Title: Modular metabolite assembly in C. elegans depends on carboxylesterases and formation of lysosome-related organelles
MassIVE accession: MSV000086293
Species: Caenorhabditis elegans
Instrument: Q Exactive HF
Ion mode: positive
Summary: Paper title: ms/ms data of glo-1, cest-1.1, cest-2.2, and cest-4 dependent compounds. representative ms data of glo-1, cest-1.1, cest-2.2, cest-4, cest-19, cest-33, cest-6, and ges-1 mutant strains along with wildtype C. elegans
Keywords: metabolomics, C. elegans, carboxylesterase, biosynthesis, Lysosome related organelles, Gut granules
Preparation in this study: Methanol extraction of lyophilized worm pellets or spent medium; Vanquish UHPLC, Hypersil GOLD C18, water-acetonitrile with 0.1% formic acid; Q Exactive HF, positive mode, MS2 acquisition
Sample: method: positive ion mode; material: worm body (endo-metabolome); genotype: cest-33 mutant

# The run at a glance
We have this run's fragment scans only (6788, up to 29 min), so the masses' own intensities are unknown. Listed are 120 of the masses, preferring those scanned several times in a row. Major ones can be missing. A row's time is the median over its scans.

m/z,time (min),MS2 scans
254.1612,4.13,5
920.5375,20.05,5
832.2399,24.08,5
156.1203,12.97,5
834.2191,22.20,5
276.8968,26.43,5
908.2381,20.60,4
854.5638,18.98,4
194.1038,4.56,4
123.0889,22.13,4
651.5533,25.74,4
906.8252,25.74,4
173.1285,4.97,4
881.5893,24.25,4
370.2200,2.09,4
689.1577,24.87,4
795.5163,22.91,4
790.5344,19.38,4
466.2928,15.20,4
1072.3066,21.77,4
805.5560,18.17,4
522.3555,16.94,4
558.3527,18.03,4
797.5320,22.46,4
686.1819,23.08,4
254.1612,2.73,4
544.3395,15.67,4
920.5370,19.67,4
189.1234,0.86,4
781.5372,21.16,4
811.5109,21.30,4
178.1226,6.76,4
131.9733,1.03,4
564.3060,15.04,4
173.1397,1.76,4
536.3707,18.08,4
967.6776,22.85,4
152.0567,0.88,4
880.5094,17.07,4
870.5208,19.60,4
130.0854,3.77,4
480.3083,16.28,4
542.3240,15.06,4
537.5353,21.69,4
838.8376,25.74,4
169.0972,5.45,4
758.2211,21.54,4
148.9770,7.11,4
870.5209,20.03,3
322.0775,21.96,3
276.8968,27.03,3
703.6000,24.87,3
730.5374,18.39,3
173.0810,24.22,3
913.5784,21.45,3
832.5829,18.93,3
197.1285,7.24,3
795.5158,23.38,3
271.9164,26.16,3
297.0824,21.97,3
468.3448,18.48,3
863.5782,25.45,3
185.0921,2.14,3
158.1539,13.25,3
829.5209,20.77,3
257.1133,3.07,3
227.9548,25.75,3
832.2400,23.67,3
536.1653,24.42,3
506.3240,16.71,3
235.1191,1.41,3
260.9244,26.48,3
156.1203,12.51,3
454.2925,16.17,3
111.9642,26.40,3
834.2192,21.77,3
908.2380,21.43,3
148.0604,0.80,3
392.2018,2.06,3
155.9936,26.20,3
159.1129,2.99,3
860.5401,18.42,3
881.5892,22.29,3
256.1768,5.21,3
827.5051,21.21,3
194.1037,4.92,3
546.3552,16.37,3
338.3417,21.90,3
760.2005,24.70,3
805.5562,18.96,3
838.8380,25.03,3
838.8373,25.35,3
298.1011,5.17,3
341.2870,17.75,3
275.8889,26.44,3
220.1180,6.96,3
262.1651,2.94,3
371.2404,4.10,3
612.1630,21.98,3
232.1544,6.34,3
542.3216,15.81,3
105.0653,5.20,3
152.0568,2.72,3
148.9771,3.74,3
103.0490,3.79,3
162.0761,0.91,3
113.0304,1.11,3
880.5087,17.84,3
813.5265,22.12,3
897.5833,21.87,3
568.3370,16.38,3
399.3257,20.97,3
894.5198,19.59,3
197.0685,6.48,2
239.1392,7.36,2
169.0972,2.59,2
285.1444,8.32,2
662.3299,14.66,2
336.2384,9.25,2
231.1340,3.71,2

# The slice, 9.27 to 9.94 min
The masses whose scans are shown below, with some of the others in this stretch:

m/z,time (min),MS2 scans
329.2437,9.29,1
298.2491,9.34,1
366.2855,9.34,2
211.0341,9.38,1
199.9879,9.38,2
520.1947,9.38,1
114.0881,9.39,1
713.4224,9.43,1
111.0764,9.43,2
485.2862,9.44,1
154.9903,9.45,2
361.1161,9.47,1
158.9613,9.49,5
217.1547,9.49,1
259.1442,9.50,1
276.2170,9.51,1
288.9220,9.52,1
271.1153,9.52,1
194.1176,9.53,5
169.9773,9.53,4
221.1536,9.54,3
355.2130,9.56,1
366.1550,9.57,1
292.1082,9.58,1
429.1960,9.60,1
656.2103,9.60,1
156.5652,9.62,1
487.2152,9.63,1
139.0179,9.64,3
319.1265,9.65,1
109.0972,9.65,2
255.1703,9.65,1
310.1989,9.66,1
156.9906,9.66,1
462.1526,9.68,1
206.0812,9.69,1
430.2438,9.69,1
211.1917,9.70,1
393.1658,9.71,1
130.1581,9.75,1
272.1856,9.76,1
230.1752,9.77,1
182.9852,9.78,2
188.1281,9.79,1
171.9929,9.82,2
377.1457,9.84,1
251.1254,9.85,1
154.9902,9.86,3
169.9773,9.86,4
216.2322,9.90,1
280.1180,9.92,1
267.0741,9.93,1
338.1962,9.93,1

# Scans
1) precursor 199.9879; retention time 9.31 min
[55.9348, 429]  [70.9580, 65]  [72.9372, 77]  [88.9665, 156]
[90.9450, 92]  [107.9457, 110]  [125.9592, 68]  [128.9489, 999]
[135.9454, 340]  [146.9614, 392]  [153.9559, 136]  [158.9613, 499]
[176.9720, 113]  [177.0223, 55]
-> Likely inorganic or metal-containing ion. Confidence 0.80.

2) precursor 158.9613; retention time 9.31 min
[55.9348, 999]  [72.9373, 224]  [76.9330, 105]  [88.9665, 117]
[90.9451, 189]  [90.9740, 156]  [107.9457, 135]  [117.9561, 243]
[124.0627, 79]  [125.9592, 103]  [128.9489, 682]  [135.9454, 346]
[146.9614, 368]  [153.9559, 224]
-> Likely salt cluster ion. Confidence 0.80.

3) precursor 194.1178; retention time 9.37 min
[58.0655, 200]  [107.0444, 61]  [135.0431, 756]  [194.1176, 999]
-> Losses from the precursor: C3H9N to 135.0431. [M]+ of C11H16NO2; best candidate, uncertain: (4-carboxyphenyl)methyl-trimethylazanium, C[N+](C)(C)Cc1ccc(C(=O)O)cc1. Confidence 0.58.
Possible structures for C11H16NO2 [M]+ (probability):
- (4-carboxyphenyl)methyl-trimethylazanium, C[N+](C)(C)Cc1ccc(C(=O)O)cc1: 0.58
- (3-carboxyphenyl)methyl-trimethylazanium, C[N+](C)(C)Cc1cccc(C(=O)O)c1: 0.06
- none of these: 0.36

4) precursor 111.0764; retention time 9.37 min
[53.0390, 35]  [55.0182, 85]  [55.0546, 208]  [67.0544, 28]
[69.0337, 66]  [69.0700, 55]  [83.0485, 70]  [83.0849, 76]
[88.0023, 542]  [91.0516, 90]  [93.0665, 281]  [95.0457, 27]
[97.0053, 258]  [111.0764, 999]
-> No formula scored well. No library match.

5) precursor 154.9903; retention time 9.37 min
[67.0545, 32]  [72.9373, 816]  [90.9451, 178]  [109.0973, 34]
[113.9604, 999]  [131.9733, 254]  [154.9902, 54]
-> Likely inorganic or metal-containing ion. Confidence 0.80.

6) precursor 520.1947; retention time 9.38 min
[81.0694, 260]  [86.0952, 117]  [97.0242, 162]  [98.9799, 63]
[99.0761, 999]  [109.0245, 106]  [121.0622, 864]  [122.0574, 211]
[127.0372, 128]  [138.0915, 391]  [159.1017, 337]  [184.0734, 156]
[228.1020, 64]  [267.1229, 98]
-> Small ions: 81.0694 C6H9+. No formula scored well. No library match.

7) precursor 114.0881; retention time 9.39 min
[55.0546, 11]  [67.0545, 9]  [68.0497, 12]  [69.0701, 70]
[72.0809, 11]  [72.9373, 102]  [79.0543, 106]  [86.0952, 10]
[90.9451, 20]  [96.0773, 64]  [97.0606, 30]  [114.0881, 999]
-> Losses from the precursor: NH3 to 97.0606, H2O to 96.0773. No formula scored well. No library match.

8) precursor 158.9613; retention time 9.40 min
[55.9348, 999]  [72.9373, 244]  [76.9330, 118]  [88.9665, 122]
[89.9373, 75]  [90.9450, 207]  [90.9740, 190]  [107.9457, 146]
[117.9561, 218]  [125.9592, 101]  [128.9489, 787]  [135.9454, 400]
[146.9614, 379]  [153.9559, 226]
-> Likely salt cluster ion. Confidence 0.80.

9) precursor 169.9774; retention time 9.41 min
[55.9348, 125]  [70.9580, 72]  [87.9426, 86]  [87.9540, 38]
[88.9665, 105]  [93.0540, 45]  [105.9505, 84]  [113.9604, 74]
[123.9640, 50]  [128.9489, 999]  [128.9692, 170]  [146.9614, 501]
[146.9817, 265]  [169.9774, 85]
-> Likely inorganic or metal-containing ion. Confidence 0.80.

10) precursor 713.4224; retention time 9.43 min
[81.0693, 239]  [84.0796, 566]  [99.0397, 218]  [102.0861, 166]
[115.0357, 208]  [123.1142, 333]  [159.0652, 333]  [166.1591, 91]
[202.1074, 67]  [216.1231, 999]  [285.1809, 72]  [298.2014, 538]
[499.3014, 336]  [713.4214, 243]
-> Small ions: 159.0652 C8H7N4+, 81.0693 C6H9+. No formula scored well. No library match.

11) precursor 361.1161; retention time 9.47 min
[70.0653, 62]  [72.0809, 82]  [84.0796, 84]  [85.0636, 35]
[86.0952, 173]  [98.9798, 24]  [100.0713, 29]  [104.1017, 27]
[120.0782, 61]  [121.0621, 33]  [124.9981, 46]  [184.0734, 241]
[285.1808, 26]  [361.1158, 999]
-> No formula scored well. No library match.

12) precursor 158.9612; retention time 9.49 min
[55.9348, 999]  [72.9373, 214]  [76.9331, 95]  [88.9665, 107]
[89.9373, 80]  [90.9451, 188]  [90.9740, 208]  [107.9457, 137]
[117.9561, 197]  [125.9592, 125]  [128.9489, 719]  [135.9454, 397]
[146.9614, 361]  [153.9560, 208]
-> Likely inorganic or metal-containing ion. Confidence 0.80.

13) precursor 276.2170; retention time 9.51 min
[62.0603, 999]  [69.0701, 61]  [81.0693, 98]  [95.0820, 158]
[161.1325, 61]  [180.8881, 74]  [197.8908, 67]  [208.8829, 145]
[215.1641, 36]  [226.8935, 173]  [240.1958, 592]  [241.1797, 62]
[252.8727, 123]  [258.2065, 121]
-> The ion is C14H30NO4+. A better scan would help confirm this.

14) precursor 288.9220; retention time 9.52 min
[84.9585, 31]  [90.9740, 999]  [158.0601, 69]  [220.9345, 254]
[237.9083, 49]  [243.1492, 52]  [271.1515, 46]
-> Likely inorganic or metal-containing ion. Confidence 0.80.

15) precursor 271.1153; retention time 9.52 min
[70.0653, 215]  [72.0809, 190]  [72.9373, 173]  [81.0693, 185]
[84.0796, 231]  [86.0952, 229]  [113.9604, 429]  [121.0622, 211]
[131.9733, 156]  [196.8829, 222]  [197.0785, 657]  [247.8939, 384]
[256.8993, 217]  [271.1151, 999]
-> Small ions: 81.0693 C6H9+. No formula scored well. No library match.

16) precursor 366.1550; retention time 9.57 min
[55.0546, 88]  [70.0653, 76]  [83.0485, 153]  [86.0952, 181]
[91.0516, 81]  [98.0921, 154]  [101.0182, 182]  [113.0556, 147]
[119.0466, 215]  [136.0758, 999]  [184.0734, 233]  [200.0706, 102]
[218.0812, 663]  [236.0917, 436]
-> Tentative composition C18H24NO7+. This ion alone may not settle the call.

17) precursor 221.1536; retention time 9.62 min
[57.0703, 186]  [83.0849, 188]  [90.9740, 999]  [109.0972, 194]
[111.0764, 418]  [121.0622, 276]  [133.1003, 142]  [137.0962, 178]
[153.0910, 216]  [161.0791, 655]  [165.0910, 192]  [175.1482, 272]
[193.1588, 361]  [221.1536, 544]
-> Losses from the precursor: C4H8 to 165.0910, C5H8 to 153.0910. Tentative composition C14H21O2+. This spectrum alone may not be enough to confirm it. Much of the strong signal is not assigned to this ion.

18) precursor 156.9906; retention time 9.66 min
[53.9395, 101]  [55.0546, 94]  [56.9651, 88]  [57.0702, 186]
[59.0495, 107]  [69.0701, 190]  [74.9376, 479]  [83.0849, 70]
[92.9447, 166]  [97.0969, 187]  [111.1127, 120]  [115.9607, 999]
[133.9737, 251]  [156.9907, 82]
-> Likely inorganic or metal-containing ion. Confidence 0.80.

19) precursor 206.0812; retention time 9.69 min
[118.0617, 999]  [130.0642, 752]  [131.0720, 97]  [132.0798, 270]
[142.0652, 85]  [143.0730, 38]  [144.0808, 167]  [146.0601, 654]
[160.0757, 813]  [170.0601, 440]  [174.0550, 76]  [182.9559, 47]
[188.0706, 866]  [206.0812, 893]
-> Losses from the precursor: 2 H2O to 170.0601, CH2O2 to 160.0757, C2H4O2 to 146.0601, C2H2O3 to 132.0798. The ion is C11H12NO3+. A better scan would help confirm this.

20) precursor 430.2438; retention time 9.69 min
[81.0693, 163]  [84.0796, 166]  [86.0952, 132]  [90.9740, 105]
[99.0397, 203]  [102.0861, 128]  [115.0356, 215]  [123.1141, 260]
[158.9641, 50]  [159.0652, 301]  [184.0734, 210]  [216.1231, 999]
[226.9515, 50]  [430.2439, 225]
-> Tentative composition C21H36NO8+. This ion alone may not settle the call.

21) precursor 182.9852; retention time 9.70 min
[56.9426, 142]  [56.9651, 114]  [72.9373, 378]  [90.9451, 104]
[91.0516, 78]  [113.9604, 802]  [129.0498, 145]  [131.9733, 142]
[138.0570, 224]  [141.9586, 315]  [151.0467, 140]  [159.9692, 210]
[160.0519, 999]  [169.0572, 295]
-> Likely inorganic or metal-containing ion. A better scan would help confirm this. Confidence 0.78.

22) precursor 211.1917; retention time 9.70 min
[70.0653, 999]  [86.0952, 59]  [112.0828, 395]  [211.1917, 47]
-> The ion is C11H23N4+. Confidence 0.93.

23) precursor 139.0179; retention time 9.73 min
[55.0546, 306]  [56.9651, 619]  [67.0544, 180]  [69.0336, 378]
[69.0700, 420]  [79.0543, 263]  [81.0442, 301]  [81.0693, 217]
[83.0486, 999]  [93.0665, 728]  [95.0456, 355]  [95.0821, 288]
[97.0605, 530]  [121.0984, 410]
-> No formula scored well. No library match.

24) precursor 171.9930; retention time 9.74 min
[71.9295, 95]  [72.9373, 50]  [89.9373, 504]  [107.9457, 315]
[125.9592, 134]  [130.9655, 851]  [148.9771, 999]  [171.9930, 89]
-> Likely inorganic or metal-containing ion. Confidence 0.80.

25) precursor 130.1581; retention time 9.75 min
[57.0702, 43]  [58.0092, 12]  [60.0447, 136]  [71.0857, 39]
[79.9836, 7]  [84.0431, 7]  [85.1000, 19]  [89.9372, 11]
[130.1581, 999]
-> Losses from the precursor: C2H7N to 85.1000. The ion is C8H20N+.

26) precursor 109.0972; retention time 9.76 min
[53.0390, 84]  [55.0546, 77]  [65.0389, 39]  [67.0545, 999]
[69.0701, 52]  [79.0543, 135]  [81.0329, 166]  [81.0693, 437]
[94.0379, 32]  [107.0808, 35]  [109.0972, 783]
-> No formula scored well. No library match.

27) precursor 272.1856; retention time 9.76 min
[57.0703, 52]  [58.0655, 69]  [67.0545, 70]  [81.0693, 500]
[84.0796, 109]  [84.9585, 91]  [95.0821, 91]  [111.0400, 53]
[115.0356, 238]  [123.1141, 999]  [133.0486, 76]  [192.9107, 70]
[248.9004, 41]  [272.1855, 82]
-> Tentative composition C14H26NO4+. This spectrum alone may not be enough to confirm it. Much of the strong signal is not assigned to this ion.

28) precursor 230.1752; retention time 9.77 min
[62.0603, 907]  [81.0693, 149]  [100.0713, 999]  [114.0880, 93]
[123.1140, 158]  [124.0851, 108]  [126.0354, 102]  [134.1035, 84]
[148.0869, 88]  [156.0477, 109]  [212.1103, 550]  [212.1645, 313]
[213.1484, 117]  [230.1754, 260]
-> Tentative composition C12H24NO3+. This spectrum alone may not be enough to confirm it.

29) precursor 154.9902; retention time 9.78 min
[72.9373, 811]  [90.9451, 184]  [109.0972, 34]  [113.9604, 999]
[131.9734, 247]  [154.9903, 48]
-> Likely inorganic or metal-containing ion. Confidence 0.80.

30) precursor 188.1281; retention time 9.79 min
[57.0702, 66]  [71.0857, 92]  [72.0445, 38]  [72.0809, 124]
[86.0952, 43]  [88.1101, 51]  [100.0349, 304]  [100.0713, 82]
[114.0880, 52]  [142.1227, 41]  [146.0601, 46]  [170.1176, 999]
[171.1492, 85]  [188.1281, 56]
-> Losses from the precursor: H2O to 170.1176. The ion is C9H18NO3+. This ion alone may not settle the call.

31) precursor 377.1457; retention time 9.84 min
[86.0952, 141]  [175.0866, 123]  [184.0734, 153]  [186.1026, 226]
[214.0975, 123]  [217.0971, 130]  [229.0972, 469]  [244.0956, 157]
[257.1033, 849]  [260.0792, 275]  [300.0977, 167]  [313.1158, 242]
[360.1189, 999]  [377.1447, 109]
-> The ion is C17H21N4O6+.

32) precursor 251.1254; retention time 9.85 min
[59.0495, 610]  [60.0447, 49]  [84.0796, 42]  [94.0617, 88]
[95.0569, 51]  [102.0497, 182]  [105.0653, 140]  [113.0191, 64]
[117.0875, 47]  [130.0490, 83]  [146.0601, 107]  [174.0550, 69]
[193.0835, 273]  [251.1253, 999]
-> Small ions: 105.0653 C3H9N2O2+. No formula scored well. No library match.

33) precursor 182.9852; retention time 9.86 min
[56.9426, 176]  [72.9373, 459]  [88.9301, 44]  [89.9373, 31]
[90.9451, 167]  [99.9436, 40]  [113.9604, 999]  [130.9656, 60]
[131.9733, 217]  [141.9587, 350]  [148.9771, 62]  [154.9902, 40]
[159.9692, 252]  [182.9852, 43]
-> Likely inorganic or metal-containing ion. Confidence 0.80.

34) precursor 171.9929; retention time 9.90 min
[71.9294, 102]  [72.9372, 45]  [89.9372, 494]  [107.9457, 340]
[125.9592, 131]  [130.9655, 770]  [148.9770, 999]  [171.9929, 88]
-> Likely inorganic or metal-containing ion. Confidence 0.80.

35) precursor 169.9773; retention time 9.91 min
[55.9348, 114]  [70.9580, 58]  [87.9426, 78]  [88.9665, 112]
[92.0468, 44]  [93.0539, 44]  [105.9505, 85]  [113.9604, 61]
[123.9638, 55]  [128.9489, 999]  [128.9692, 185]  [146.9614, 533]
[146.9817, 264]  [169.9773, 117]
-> Likely inorganic or metal-containing ion. Confidence 0.80.

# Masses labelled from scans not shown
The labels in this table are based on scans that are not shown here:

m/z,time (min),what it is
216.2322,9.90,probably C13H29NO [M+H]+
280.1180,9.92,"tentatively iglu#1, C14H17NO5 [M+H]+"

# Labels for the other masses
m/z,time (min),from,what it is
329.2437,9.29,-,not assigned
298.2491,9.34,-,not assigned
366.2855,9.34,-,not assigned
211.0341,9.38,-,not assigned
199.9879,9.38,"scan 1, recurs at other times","probably an inorganic or metal-containing ion (perhaps background, or a peak's tail)"
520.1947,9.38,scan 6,not assigned
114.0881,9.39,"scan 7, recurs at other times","not assigned (perhaps background, or a peak's tail)"
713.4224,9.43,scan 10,not assigned
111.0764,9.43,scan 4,not assigned
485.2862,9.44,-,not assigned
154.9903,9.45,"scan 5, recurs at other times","probably an inorganic or metal-containing ion (perhaps background, or a peak's tail)"
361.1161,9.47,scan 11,not assigned
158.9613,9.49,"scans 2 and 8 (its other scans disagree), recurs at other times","probably a salt cluster ion (perhaps background, or a peak's tail)"
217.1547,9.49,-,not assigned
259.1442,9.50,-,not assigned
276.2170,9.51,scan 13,probably C14H30NO4+
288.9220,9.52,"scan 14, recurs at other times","probably an inorganic or metal-containing ion (perhaps background, or a peak's tail)"
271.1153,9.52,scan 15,not assigned
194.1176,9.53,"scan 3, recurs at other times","tentatively (4-carboxyphenyl)methyl-trimethylazanium, C11H16NO2 [M]+, usually a lab contaminant (perhaps background, or a peak's tail)"
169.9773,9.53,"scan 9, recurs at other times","probably an inorganic or metal-containing ion (perhaps background, or a peak's tail)"
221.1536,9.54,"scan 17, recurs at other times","tentatively C14H21O2+ (the spectrum may be mixed) (perhaps background, or a peak's tail)"
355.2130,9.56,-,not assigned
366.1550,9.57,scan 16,tentatively C18H24NO7+
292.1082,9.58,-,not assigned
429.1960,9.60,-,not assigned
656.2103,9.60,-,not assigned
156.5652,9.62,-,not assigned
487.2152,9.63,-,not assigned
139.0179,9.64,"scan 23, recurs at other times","not assigned (perhaps background, or a peak's tail)"
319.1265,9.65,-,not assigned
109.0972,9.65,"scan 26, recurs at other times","not assigned (perhaps background, or a peak's tail)"
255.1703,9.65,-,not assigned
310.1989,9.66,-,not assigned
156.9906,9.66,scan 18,probably an inorganic or metal-containing ion
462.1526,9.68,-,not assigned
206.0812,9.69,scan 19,probably C11H12NO3+
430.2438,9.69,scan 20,tentatively C21H36NO8+
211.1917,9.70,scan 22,C11H23N4+
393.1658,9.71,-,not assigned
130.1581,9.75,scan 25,probably C8H20N+
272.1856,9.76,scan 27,tentatively C14H26NO4+ (the spectrum may be mixed)
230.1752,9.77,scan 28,tentatively C12H24NO3+
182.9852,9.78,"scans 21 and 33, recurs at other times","probably an inorganic or metal-containing ion (perhaps background, or a peak's tail)"
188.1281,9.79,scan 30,probably C9H18NO3+
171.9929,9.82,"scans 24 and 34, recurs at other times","probably an inorganic or metal-containing ion (perhaps background, or a peak's tail)"
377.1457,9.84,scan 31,probably C17H21N4O6+
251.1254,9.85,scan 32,not assigned
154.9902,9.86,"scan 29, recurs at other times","probably an inorganic or metal-containing ion (perhaps background, or a peak's tail)"
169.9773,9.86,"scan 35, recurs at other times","probably an inorganic or metal-containing ion (perhaps background, or a peak's tail)"
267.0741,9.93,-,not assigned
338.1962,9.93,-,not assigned